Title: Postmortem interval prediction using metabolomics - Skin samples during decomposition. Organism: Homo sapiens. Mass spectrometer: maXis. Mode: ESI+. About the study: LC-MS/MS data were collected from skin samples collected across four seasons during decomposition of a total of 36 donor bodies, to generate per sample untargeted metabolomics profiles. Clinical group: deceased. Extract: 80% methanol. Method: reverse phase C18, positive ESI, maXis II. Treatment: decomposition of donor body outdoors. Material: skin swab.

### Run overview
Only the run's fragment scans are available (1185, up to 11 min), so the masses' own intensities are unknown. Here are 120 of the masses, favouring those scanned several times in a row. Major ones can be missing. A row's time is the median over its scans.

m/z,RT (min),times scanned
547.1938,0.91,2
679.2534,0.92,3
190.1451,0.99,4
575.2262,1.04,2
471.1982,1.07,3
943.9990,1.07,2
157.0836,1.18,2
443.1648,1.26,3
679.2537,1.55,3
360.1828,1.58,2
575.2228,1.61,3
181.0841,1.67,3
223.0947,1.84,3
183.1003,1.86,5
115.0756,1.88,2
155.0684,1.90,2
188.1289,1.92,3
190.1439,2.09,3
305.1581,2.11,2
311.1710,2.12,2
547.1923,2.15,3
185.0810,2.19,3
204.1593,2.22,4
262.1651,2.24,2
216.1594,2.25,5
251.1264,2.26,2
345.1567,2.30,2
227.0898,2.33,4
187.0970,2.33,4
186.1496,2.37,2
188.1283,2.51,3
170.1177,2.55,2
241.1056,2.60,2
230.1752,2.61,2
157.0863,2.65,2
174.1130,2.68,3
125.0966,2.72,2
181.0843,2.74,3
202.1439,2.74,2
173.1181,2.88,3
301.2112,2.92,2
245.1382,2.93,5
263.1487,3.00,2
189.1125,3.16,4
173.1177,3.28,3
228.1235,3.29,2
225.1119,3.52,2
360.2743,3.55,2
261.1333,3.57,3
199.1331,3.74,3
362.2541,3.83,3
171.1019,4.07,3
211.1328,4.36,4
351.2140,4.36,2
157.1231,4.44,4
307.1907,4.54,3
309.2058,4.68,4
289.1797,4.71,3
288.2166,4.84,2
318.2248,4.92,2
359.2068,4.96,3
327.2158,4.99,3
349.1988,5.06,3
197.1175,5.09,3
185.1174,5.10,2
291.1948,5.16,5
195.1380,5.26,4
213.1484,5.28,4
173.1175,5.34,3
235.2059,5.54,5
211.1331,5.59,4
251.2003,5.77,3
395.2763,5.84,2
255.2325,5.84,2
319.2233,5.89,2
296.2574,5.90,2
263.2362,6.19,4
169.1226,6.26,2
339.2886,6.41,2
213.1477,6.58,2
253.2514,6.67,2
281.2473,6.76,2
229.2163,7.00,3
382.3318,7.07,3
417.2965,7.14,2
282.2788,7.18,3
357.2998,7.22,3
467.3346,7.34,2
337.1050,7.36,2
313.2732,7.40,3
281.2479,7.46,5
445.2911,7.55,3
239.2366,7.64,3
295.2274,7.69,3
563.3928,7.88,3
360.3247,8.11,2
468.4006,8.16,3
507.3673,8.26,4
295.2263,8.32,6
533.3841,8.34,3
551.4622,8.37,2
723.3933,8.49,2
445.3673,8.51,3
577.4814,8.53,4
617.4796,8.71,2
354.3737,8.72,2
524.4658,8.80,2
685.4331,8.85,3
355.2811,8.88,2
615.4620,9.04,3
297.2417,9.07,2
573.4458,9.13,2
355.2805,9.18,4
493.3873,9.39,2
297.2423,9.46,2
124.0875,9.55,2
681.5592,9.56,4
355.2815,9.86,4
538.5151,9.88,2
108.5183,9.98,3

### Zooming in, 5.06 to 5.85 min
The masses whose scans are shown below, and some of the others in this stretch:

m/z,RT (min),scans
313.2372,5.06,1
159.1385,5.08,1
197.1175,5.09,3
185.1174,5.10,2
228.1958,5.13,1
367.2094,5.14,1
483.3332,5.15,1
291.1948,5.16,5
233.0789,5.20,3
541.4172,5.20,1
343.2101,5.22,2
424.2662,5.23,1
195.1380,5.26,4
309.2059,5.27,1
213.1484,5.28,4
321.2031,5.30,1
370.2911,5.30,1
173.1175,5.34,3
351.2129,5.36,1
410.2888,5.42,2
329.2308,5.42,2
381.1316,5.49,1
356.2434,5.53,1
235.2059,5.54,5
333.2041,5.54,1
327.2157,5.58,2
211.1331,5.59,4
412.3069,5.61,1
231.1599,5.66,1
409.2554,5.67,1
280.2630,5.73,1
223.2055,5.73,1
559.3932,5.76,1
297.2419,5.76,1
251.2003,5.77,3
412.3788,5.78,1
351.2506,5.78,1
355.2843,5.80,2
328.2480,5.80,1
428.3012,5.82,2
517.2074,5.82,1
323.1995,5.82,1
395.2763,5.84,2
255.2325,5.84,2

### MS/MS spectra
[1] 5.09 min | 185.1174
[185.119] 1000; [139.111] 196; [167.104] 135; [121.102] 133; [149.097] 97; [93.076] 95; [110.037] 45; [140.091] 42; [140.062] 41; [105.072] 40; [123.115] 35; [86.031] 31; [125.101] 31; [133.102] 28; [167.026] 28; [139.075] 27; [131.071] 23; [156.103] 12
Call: The ion is C10H17O3+. Confidence 0.98.
Annotated peaks: m/z 185.119 C10H17O3+ (precursor); m/z 149.097 C10H13O+; m/z 139.111 C9H15O+; m/z 139.075 C8H11O2+; m/z 131.071 C6H11O3+; m/z 121.102 C9H13+; m/z 105.072 C8H9+

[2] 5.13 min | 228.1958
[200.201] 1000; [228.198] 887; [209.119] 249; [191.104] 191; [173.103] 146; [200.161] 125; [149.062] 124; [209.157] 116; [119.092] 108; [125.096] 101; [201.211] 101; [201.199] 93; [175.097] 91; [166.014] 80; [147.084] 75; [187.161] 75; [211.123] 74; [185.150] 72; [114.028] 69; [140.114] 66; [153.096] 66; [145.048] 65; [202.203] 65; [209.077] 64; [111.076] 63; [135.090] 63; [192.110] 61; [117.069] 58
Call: Tentative composition C13H26NO2+.

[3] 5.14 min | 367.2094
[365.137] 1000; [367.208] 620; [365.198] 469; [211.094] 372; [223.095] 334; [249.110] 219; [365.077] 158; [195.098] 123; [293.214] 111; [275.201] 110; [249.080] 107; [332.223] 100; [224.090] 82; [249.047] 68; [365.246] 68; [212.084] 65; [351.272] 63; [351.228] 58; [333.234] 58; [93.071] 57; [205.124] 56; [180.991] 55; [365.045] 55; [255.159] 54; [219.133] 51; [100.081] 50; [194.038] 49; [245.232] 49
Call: Tentative composition C18H32NaO6+. This spectrum alone may not be enough to confirm it.

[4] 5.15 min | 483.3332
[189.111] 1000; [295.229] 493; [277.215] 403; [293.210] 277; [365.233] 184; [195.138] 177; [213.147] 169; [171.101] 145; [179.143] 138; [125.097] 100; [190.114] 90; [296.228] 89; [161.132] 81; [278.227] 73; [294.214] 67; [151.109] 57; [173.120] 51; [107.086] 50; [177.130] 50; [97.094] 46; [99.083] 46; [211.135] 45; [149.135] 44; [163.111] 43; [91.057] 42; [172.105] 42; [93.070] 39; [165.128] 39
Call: Tentative composition C27H47O7+. This spectrum alone may not be enough to confirm it. Confidence 0.70.
Annotated peaks: m/z 365.233 C21H33O5+; m/z 295.229 C18H31O3+; m/z 293.210 C18H29O3+; m/z 277.215 C18H29O2+; m/z 213.147 C12H21O3+; m/z 211.135 C12H19O3+; m/z 195.138 C12H19O2+; m/z 189.111 C9H17O4+; m/z 179.143 C12H19O+; m/z 171.101 C9H15O3+; m/z 163.111 C11H15O+; m/z 161.132 C12H17+; m/z 125.097 C8H13O+; m/z 107.086 C8H11+

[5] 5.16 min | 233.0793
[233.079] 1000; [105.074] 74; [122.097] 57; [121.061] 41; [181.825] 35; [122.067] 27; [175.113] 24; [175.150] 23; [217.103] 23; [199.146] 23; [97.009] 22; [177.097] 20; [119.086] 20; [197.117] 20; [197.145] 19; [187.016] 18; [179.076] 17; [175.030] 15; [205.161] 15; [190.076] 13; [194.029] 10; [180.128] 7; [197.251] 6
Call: Tentative composition C11H14NaO4+. Another ion of the same compound would help confirm this.

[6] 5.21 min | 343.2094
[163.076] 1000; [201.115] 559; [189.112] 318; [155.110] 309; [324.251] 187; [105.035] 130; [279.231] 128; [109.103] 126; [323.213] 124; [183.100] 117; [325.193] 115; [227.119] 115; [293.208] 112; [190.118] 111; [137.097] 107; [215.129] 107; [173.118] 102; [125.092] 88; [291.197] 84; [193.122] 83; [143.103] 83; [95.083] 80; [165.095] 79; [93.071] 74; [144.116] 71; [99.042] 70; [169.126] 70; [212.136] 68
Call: By mass alone: 109.103 C8H13+, 93.071 C7H9+.

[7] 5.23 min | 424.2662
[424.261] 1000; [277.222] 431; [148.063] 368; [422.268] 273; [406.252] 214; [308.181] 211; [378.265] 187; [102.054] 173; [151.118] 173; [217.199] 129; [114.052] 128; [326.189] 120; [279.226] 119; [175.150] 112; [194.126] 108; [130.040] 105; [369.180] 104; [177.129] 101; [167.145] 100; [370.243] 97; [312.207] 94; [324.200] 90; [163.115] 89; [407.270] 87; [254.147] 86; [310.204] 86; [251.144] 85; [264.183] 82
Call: Neutral losses: CH2O2 to 378.265. By mass alone: 167.145 C11H19O+, 102.054 C4H8NO2+.

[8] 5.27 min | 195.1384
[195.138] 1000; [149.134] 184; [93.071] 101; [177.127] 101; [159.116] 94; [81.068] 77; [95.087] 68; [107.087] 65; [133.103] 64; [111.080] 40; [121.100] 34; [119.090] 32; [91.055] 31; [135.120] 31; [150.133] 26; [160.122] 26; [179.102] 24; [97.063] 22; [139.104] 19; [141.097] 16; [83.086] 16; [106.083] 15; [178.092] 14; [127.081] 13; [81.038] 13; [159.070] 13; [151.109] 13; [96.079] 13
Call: The ion is C12H19O2+. Confidence 1.00.
Annotated peaks: m/z 195.138 C12H19O2+ (precursor); m/z 177.127 C12H17O+; m/z 159.116 C12H15+; m/z 149.134 C11H17+; m/z 133.103 C10H13+; m/z 121.100 C9H13+; m/z 111.080 C7H11O+; m/z 107.087 C8H11+; m/z 97.063 C6H9O+; m/z 95.087 C7H11+; m/z 93.071 C7H9+; m/z 91.055 C7H7+; m/z 83.086 C6H11+

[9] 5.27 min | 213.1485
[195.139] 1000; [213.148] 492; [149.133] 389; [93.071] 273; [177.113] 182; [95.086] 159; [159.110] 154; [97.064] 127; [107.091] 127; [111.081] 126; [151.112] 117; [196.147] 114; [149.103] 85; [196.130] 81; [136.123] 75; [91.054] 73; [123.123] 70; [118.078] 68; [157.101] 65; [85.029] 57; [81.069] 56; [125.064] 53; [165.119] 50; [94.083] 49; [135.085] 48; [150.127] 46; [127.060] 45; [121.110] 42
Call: The ion is C12H21O3+. Confidence 1.00.
Annotated peaks: m/z 213.148 C12H21O3+ (precursor); m/z 195.139 C12H19O2+; m/z 151.112 C10H15O+; m/z 149.133 C11H17+; m/z 111.081 C7H11O+; m/z 97.064 C6H9O+; m/z 95.086 C7H11+; m/z 93.071 C7H9+; m/z 91.054 C7H7+; m/z 85.029 C4H5O2+; m/z 81.069 C6H9+

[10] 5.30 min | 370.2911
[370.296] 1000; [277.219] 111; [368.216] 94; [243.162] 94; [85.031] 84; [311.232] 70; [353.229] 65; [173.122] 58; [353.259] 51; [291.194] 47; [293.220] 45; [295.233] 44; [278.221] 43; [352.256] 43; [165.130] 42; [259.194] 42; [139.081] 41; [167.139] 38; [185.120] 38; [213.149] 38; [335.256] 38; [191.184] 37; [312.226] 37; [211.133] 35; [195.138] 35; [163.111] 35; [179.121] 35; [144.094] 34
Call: Tentative composition C21H40NO4+. This scan alone may not settle the call.

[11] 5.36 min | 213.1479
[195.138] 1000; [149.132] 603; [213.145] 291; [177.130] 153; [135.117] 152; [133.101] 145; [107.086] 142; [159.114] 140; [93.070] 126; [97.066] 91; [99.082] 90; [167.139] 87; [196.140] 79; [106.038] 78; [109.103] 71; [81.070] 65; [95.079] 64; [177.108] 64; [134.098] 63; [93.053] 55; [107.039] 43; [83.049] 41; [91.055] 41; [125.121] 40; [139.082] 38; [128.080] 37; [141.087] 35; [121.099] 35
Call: C12H21O3+; most likely C12H20O3 as [M+H]+. No structure assigned. Confidence 0.80.
Annotated peaks: m/z 195.138 C12H19O2+; m/z 149.132 C11H17+; m/z 135.117 C10H15+; m/z 133.101 C10H13+; m/z 107.086 C8H11+; m/z 99.082 C6H11O+; m/z 97.066 C6H9O+; m/z 93.070 C7H9+; m/z 91.055 C7H7+; m/z 83.049 C5H7O+; m/z 81.070 C6H9+
Structure candidates, most likely first: Dodecanedioic acid, O=C(O)CCCCCCCCCCC(=O)O as [M+H-H2O]+: 0.17; oxacyclotridecane-2,9-dione, O=C1CCCCCCC(=O)OCCCC1 as [M+H]+: 0.05; none of these: 0.78

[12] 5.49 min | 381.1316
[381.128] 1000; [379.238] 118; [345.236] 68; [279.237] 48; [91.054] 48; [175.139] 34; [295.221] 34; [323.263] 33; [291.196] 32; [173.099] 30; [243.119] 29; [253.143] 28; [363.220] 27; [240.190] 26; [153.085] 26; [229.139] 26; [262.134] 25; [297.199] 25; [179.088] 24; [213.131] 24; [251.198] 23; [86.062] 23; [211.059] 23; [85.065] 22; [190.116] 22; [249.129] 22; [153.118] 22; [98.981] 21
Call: The ion is C20H22NaO6+. Another ion of the same compound would help confirm this.

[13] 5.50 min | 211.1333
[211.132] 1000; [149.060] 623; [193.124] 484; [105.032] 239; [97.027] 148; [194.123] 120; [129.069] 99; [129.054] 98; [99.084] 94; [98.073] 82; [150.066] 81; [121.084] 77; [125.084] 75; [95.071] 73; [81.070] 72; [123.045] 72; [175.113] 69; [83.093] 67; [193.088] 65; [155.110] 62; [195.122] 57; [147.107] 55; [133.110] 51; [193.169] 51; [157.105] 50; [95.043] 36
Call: Tentative composition C12H19O3+. Confidence 0.81.
Annotated peaks: m/z 211.132 C12H19O3+ (precursor); m/z 193.124 C12H17O2+; m/z 175.113 C12H15O+; m/z 149.060 C9H9O2+; m/z 129.069 C10H9+; m/z 129.054 C6H9O3+; m/z 123.045 C7H7O2+; m/z 105.032 C7H5O+; m/z 97.027 C5H5O2+; m/z 81.070 C6H9+

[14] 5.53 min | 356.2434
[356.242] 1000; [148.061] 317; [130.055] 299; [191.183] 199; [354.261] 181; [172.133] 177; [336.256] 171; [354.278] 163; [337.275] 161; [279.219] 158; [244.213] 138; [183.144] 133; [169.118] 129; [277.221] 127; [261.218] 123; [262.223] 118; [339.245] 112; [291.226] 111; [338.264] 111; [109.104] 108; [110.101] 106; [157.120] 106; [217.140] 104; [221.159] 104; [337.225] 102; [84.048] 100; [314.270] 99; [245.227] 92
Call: Tentative composition C19H34NO5+. This scan alone may not settle the call.

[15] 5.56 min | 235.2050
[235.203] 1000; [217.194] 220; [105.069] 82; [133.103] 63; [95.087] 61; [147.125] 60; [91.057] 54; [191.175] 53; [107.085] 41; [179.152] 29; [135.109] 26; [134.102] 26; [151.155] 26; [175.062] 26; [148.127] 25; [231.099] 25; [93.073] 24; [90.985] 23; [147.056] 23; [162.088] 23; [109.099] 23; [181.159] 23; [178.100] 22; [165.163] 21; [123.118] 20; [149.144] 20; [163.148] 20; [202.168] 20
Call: The ion is C16H27O+.

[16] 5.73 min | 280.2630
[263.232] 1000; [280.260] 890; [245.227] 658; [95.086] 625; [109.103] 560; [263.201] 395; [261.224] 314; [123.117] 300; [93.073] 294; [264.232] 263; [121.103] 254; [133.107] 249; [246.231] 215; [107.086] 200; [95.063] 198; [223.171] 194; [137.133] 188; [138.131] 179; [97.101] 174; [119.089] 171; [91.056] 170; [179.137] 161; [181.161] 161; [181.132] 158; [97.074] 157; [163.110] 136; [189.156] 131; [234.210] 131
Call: Tentative composition C18H34NO+.

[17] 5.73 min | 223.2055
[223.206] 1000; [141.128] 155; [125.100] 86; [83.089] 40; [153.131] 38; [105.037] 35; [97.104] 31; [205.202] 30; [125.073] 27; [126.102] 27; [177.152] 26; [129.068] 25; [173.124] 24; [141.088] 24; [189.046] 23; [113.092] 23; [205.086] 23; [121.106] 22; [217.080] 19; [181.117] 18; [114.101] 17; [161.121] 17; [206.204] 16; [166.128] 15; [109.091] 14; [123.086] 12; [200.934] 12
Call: Tentative composition C15H27O+.

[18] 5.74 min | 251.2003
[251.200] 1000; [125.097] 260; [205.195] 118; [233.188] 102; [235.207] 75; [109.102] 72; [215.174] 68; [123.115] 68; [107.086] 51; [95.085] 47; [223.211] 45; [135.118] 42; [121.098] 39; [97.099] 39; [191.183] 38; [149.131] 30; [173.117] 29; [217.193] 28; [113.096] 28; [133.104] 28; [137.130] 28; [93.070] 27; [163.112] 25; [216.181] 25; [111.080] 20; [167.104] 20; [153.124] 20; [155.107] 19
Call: The ion is C16H27O2+. Confidence 1.00.
Annotated peaks: m/z 251.200 C16H27O2+ (precursor); m/z 233.188 C16H25O+; m/z 205.195 C15H25+; m/z 163.112 C11H15O+; m/z 155.107 C9H15O2+; m/z 135.118 C10H15+; m/z 125.097 C8H13O+; m/z 123.115 C9H15+; m/z 113.096 C7H13O+; m/z 111.080 C7H11O+; m/z 109.102 C8H13+; m/z 107.086 C8H11+; m/z 95.085 C7H11+; m/z 93.070 C7H9+

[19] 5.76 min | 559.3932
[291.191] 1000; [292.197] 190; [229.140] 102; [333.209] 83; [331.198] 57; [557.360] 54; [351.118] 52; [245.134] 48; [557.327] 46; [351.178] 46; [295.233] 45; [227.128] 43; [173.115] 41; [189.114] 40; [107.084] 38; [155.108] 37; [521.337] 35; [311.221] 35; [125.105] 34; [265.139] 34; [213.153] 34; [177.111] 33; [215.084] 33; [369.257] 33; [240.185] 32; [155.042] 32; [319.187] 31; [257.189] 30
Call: Tentative composition C32H56NaO6+. Another ion of the same compound would help confirm this. Confidence 0.52.
Annotated peaks: m/z 333.209 C20H29O4+; m/z 291.191 C16H28NaO3+; m/z 229.140 C10H22NaO4+; m/z 227.128 C12H19O4+

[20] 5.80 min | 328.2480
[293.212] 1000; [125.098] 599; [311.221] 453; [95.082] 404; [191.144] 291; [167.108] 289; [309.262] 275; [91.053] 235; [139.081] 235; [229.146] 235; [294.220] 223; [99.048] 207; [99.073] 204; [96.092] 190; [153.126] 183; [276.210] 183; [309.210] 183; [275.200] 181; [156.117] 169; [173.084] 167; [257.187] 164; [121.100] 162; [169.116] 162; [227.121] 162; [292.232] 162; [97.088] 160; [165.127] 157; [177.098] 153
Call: Tentative composition C18H34NO4+.

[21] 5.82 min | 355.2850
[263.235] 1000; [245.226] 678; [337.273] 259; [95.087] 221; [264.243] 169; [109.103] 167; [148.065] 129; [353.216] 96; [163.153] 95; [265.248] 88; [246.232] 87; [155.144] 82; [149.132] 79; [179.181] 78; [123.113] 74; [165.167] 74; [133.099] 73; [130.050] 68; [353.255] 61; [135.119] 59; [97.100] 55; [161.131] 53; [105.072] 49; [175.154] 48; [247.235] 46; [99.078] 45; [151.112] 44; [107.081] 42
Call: Tentative: MG 18:2 (C21H38O4, [M+H]+). Belongs to monoacylglycerol.
Annotated peaks: m/z 337.273 C21H37O3+; m/z 263.235 C18H31O+; m/z 245.226 C18H29+; m/z 179.181 C13H23+; m/z 161.131 C12H17+; m/z 155.144 C10H19O+; m/z 151.112 C10H15O+; m/z 149.132 C11H17+; m/z 97.100 C7H13+; m/z 95.087 C7H11+

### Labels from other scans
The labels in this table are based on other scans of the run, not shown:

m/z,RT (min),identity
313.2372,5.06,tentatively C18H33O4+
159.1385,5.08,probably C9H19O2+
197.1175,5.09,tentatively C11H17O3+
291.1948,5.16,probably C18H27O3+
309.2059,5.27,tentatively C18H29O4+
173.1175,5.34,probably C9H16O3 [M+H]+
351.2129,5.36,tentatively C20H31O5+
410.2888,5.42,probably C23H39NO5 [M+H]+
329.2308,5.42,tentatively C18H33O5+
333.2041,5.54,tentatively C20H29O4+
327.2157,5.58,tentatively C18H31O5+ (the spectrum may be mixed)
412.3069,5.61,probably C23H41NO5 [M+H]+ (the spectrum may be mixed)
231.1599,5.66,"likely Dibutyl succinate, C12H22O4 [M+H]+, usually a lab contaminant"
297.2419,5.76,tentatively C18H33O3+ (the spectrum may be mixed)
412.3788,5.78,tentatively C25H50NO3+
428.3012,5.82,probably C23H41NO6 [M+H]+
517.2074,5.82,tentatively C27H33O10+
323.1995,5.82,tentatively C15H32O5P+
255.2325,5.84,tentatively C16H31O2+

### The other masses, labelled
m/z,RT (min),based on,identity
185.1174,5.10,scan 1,C10H17O3+
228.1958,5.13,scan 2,tentatively C13H26NO2+
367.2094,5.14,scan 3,tentatively C18H32NaO6+
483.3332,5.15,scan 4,tentatively C27H47O7+
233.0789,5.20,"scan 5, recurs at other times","tentatively C11H14NaO4+ (perhaps background, or a peak's tail)"
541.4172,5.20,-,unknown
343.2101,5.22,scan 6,unknown
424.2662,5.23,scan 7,unknown
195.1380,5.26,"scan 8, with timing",probably [M+H-H2O]+ of the molecule that gives 213.1484 (C12H20O3)
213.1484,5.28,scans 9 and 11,probably C12H20O3 [M+H]+
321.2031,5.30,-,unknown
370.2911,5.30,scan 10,tentatively C21H40NO4+
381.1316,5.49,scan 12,probably C20H22NaO6+
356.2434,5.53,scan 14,tentatively C19H34NO5+
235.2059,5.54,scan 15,probably C16H27O+
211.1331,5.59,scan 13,tentatively C12H19O3+
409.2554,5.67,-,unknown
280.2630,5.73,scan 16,tentatively C18H34NO+
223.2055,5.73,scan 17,tentatively C15H27O+
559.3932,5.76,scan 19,tentatively C32H56NaO6+
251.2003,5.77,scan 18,C16H27O2+
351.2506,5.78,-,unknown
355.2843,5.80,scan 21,"tentatively MG 18:2 or an isomer, C21H38O4 [M+H]+"
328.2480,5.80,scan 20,tentatively C18H34NO4+
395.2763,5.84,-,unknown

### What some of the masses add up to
- At 5.28 min, 2 masses probably come from one molecule, C12H20O3: 213.1484 [M+H]+ and 195.1380 [M+H-H2O]+.